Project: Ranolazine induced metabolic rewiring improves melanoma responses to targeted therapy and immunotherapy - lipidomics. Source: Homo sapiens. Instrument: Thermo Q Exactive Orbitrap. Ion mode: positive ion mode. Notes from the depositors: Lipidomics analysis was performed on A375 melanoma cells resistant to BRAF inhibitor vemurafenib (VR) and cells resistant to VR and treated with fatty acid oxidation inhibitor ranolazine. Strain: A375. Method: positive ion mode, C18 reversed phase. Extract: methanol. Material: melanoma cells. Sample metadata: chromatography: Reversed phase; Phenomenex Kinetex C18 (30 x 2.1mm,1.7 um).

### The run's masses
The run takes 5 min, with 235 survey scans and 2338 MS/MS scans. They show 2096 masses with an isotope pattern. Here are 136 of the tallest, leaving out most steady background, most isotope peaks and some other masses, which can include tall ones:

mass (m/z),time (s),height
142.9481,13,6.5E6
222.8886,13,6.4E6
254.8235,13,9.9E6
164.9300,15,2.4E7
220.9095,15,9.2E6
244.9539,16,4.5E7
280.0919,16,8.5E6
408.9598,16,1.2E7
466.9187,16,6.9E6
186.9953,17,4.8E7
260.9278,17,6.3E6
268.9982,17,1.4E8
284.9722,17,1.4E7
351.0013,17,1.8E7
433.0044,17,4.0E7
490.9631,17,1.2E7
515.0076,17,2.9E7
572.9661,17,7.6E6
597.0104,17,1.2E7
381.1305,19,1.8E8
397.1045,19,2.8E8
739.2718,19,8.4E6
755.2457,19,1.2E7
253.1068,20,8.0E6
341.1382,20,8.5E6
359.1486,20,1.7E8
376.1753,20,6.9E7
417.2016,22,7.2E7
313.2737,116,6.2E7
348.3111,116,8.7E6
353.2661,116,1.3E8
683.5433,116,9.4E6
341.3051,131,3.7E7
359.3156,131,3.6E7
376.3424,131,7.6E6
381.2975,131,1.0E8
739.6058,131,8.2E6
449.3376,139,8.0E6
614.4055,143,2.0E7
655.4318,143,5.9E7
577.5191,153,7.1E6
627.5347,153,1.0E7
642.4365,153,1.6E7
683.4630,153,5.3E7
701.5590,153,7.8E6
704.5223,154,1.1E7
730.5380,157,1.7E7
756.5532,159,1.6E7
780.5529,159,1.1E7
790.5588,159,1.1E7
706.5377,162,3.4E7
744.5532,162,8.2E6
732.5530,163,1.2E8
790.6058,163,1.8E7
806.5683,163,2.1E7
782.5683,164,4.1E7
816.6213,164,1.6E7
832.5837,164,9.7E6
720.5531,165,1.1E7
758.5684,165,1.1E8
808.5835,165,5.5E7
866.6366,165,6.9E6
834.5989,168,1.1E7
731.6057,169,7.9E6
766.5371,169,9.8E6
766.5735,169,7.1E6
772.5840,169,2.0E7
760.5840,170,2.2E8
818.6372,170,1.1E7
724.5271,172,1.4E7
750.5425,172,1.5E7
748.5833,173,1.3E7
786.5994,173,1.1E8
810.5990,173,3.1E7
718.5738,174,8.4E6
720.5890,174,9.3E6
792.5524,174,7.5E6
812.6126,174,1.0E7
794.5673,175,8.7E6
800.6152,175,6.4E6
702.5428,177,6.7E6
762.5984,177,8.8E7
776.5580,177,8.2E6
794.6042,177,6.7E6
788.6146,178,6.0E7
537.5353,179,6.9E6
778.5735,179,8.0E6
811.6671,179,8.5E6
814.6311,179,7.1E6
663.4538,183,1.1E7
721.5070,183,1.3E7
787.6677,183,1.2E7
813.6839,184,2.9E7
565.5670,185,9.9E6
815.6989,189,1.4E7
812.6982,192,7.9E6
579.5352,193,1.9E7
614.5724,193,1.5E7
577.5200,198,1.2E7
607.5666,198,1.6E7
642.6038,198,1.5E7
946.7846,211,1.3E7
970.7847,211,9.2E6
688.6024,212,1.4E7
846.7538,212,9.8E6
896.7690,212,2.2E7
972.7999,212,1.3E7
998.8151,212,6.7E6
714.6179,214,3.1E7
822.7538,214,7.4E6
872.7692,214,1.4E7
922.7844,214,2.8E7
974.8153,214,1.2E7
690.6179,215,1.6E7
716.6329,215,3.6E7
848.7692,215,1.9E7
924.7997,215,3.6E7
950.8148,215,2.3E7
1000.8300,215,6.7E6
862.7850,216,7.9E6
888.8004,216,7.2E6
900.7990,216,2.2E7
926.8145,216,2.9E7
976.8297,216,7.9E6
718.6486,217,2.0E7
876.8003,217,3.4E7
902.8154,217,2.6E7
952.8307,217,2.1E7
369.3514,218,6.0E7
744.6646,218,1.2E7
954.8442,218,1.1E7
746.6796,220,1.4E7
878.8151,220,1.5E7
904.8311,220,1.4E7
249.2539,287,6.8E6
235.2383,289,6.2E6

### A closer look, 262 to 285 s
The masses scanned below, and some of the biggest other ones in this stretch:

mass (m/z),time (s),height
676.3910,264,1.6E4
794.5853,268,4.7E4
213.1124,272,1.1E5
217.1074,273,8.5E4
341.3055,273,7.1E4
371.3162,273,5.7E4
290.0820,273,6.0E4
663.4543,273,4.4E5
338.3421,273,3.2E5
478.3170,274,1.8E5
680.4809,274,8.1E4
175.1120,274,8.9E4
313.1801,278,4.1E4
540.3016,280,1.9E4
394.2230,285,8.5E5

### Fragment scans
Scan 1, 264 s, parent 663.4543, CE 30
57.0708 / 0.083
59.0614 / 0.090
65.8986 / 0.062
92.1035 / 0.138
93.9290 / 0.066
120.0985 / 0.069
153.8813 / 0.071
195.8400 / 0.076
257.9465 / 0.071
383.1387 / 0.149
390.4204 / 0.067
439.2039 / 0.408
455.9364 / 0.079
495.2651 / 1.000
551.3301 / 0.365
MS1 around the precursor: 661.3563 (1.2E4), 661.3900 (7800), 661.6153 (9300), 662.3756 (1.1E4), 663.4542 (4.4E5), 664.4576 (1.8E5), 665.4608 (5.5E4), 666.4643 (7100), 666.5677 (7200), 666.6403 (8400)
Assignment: Ion formula C42H64O4P+; adduct and structure open. This scan alone may not settle the call.

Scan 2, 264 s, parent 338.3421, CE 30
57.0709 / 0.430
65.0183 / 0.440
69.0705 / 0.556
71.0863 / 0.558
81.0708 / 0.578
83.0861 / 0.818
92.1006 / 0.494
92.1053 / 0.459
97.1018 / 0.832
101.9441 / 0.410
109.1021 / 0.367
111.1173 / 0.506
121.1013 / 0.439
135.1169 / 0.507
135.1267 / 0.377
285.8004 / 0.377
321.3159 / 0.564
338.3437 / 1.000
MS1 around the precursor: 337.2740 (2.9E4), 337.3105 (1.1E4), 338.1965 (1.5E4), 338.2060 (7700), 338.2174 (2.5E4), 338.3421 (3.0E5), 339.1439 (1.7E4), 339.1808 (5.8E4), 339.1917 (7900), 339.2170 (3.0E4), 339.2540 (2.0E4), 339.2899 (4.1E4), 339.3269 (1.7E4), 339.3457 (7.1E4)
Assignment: Ion formula C22H44NO+; adduct and structure open.

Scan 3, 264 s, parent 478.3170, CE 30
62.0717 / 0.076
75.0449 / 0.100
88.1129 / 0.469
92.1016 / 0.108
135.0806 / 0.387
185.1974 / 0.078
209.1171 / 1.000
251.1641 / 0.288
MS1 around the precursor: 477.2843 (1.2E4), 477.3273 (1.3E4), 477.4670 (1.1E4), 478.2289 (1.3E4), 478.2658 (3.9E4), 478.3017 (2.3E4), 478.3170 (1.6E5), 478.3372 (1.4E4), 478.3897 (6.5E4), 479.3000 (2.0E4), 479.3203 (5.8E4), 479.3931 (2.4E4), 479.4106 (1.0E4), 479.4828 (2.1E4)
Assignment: Ion formula probably C27H44NO6+. This spectrum alone may not be enough to confirm it. The spectrum may be mixed.

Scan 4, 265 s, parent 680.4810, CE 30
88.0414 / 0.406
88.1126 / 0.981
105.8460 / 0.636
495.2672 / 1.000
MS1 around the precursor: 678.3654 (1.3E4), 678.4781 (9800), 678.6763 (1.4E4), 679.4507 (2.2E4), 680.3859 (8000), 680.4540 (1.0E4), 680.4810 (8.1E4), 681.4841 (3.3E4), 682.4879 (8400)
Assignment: Ion formula C42H67NO4P+; adduct and structure open. This ion alone may not settle the call.

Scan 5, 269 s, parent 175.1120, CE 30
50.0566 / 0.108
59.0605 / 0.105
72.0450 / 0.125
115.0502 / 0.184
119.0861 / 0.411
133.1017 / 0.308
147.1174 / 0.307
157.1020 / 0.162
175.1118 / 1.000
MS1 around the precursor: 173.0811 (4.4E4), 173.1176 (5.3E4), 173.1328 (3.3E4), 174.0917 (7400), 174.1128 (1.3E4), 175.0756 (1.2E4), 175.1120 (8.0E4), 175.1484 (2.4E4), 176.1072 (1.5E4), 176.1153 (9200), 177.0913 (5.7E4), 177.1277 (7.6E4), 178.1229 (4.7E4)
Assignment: Peaks explained: 133.1017 C10H13+, 119.0861 C9H11+. Ion formula C12H15O+; adduct and structure open.

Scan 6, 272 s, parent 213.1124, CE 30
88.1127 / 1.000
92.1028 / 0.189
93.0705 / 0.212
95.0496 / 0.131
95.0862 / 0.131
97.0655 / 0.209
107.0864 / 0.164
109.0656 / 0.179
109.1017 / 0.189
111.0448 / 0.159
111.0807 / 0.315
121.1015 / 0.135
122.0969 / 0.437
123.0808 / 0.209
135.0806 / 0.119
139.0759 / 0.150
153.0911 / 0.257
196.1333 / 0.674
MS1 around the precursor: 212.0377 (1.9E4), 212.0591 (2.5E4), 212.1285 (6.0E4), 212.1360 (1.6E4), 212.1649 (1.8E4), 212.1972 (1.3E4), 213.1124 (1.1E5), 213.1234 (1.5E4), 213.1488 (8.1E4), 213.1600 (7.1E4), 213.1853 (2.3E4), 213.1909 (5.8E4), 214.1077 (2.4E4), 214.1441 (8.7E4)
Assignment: Ion formula probably C11H17O4+. This spectrum alone may not be enough to confirm it. The spectrum may be mixed.

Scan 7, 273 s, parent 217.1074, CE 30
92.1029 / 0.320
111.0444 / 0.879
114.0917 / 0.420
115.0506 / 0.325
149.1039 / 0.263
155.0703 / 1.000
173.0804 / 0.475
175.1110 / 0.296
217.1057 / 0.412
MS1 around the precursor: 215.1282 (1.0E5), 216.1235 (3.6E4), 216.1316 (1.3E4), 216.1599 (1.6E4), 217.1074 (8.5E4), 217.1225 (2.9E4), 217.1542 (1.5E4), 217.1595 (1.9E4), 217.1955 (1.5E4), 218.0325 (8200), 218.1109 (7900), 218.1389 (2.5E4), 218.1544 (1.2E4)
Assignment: Ion formula probably C10H17O5+. This scan alone may not settle the call. The spectrum may be mixed.

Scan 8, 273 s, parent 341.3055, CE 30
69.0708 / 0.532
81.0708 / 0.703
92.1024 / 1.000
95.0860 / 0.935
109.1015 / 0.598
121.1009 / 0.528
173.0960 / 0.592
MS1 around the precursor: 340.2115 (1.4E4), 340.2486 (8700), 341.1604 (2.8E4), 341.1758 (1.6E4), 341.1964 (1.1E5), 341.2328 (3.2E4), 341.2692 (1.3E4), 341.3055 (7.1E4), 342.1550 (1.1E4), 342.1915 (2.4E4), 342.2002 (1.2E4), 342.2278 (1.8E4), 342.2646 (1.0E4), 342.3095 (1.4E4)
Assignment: Assigned product ions: 109.1015 C8H13+, 95.0860 C7H11+, 81.0708 C6H9+. Ion formula probably C21H41O3+. The spectrum may be mixed.

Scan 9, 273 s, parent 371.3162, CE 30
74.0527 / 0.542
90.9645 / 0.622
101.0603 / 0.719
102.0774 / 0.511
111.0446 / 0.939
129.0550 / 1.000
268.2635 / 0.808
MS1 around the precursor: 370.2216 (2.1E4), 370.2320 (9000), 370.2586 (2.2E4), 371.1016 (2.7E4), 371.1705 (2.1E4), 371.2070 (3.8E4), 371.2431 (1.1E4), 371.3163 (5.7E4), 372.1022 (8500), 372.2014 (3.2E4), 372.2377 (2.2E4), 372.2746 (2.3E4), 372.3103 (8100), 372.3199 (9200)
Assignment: Ion formula probably C22H43O4+. The spectrum may be mixed.

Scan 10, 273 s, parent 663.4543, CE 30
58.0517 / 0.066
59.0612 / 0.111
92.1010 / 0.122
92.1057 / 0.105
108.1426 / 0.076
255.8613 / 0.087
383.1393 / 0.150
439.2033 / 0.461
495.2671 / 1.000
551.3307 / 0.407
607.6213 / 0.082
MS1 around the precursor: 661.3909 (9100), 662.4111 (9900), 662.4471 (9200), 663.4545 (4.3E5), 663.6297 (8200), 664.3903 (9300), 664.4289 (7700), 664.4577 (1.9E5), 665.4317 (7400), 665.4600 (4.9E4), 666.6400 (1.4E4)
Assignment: Fragment formulas: 551.3307 C34H48O4P+, 495.2671 C30H40O4P+. [M+H]+ of C42H63O4P; probably Tris(2,4-di-tert-butylphenyl)phosphate, CC(C)(C)c1ccc(OP(=O)(Oc2ccc(C(C)(C)C)cc2C(C)(C)C)Oc2ccc(C(C)(C)C)cc2C(C)(C)C)c(C(C)(C)C)c1 or a near isomer. Class: Organic phosphoric acids and derivatives.
Structure candidates for C42H63O4P [M+H]+, most likely first:
Tris(2,4-di-tert-butylphenyl)phosphate, CC(C)(C)c1ccc(OP(=O)(Oc2ccc(C(C)(C)C)cc2C(C)(C)C)Oc2ccc(C(C)(C)C)cc2C(C)(C)C)c(C(C)(C)C)c1 (47%)
not listed (53%)

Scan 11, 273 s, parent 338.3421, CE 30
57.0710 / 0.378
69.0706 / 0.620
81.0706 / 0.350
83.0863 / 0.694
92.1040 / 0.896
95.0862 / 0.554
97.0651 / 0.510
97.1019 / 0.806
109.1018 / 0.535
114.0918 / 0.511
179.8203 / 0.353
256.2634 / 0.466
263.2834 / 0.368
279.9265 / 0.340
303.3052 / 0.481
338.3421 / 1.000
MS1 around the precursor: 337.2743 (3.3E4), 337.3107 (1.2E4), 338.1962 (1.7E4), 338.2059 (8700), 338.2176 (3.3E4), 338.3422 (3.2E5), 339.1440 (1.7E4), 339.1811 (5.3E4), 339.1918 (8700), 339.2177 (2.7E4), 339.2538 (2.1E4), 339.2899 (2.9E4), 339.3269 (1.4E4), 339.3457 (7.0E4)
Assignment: Assigned product ions: 97.1019 C7H13+, 83.0863 C6H11+. Ion C22H44NO+, likely [M+H]+ of C22H43NO; structure open.

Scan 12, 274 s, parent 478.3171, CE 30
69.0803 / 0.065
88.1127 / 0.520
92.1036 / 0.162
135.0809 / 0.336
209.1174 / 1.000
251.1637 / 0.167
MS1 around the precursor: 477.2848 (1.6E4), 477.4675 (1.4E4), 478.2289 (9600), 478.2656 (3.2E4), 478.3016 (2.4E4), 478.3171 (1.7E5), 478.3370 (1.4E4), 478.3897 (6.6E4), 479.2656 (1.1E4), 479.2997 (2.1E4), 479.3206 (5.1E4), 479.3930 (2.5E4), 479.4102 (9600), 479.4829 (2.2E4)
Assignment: Ion formula probably C27H44NO6+. This spectrum alone may not be enough to confirm it.

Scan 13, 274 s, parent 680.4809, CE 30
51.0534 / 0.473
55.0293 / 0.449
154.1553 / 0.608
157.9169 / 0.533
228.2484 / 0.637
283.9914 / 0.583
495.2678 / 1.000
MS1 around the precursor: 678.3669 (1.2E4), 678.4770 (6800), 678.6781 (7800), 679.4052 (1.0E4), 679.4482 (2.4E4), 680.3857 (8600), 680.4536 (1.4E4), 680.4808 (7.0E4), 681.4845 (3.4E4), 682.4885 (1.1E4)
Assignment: Ion formula C42H67NO4P+; adduct and structure open. This ion alone may not settle the call. Some main peaks are unassigned, so the spectrum may be mixed.

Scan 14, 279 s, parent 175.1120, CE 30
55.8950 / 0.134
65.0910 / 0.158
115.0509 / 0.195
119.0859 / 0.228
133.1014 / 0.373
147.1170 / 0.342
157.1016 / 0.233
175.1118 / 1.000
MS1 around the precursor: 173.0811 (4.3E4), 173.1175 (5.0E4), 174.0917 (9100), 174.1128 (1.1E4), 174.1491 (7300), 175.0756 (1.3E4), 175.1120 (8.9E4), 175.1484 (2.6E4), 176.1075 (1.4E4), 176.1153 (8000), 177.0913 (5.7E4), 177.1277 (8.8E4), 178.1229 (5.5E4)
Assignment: Ion formula C12H15O+; adduct and structure open.

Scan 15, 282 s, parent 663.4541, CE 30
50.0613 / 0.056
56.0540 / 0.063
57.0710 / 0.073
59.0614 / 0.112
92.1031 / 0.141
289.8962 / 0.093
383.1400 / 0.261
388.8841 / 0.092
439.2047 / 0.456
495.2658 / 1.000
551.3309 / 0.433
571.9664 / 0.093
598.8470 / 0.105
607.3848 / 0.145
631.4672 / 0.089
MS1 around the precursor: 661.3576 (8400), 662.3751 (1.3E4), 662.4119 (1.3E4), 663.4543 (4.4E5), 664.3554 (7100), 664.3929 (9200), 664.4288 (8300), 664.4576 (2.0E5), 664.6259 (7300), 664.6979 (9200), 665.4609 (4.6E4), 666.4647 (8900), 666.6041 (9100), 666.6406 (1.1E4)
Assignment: Ion formula C42H64O4P+; adduct and structure open. This scan alone may not settle the call.

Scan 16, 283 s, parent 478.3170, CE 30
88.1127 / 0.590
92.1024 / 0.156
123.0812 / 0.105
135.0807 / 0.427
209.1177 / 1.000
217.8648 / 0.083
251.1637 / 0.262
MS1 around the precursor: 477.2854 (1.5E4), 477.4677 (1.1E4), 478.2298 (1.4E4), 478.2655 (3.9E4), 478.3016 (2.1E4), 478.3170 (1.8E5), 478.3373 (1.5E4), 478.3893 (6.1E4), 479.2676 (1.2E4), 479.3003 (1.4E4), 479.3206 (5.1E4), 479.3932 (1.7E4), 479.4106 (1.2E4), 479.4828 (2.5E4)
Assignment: Ion formula probably C27H44NO6+.

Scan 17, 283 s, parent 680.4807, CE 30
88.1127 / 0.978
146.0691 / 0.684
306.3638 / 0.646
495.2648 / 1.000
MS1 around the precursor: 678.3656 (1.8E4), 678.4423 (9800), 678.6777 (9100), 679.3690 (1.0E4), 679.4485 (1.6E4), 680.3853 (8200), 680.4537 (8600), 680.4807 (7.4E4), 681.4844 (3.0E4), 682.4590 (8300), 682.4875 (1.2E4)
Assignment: Ion formula C42H67NO4P+; adduct and structure open. This ion alone may not settle the call.

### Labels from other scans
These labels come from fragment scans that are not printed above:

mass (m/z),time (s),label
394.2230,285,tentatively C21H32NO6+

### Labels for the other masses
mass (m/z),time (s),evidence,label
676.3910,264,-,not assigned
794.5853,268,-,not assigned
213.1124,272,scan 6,tentatively C11H17O4+ (the spectrum may be mixed)
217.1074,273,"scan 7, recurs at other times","tentatively C10H17O5+ (the spectrum may be mixed) (perhaps background, or a peak's tail)"
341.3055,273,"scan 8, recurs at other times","tentatively C21H41O3+ (the spectrum may be mixed) (perhaps background, or a peak's tail)"
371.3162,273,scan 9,tentatively C22H43O4+ (the spectrum may be mixed)
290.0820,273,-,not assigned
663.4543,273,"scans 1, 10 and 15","likely Tris(2,4-di-tert-butylphenyl)phosphate or an isomer, C42H63O4P [M+H]+, usually a lab contaminant"
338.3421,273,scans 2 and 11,probably C22H43NO [M+H]+
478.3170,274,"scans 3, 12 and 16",tentatively C27H44NO6+ (the spectrum may be mixed)
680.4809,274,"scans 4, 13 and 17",probably C42H67NO4P+
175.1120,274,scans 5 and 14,C12H15O+
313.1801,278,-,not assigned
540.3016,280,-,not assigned